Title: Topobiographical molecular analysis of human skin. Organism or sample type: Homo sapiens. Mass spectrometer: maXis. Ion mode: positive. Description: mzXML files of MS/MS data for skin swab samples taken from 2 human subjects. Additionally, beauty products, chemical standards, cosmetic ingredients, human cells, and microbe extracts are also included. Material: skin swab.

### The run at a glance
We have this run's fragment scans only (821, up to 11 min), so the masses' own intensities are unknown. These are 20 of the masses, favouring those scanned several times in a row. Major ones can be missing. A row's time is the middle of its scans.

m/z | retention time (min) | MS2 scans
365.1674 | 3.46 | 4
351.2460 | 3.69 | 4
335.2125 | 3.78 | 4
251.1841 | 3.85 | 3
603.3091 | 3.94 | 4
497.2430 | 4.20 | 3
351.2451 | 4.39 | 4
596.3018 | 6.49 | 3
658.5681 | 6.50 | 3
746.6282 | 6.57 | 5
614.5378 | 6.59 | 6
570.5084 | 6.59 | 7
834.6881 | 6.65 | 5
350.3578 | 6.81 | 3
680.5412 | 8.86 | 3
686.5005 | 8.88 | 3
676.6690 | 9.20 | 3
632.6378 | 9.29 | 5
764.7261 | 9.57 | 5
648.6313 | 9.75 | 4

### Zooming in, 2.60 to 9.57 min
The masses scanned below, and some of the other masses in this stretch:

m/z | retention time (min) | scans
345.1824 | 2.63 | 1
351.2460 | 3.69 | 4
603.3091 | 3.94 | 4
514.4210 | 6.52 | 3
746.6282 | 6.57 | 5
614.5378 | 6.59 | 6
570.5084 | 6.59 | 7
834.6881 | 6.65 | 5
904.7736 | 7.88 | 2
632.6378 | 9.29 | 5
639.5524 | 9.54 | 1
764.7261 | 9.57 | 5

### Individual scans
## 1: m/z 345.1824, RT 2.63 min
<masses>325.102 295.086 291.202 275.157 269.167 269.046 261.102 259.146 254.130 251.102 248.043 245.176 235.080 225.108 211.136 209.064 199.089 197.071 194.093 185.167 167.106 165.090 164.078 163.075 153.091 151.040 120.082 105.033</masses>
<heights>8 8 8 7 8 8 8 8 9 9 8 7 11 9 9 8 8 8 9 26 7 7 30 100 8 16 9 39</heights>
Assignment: Best ion formula, uncertain: C19H25N2O4+.
Peak formulas, by exact mass:
  261.102: C17H13N2O+
  251.102: C12H15N2O4+
  197.071: C12H9N2O+
  167.106: C10H15O2+
  165.090: C10H13O2+
  163.075: C10H11O2+
  153.091: C9H13O2+
  105.033: C7H5O+

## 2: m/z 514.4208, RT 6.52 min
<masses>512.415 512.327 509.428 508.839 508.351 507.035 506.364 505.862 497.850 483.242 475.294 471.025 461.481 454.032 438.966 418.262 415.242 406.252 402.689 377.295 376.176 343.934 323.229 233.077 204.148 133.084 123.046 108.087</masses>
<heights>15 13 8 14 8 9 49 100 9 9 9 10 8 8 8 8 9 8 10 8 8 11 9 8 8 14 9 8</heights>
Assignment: Best ion formula, uncertain: C26H58NO8+. What was isolated is the M+2 isotope of that ion.

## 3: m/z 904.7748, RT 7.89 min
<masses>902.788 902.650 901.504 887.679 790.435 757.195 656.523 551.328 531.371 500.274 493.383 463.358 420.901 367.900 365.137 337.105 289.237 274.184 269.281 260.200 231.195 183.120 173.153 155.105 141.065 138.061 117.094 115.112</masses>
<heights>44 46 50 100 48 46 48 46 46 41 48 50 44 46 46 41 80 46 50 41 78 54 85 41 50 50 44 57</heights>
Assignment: Best ion formula, uncertain: C59H102NO5+.

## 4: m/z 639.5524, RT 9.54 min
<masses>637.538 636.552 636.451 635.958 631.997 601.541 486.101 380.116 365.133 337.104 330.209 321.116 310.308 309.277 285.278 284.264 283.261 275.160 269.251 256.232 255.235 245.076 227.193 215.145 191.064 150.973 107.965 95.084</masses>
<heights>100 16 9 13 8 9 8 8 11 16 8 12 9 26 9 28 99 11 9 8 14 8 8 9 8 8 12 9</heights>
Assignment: Best ion formula, uncertain: C39H75O6+.

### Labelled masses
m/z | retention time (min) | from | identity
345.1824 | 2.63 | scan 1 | tentatively C19H25N2O4+
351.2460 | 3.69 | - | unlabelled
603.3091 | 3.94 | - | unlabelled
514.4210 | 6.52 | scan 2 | perhaps an isotope peak of C26H58NO8+, in a PEG-type series, so probably a contaminant
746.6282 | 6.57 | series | likely an ethoxylated polymer, in a series with steps of C2H4O
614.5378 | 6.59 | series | likely an ethoxylated polymer, in a series with steps of C2H4O
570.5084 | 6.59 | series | likely an ethoxylated polymer, in a series with steps of C2H4O
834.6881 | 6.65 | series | likely an ethoxylated polymer, in a series with steps of C2H4O
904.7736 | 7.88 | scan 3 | tentatively C59H102NO5+
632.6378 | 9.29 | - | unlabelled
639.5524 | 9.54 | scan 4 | tentatively C39H75O6+
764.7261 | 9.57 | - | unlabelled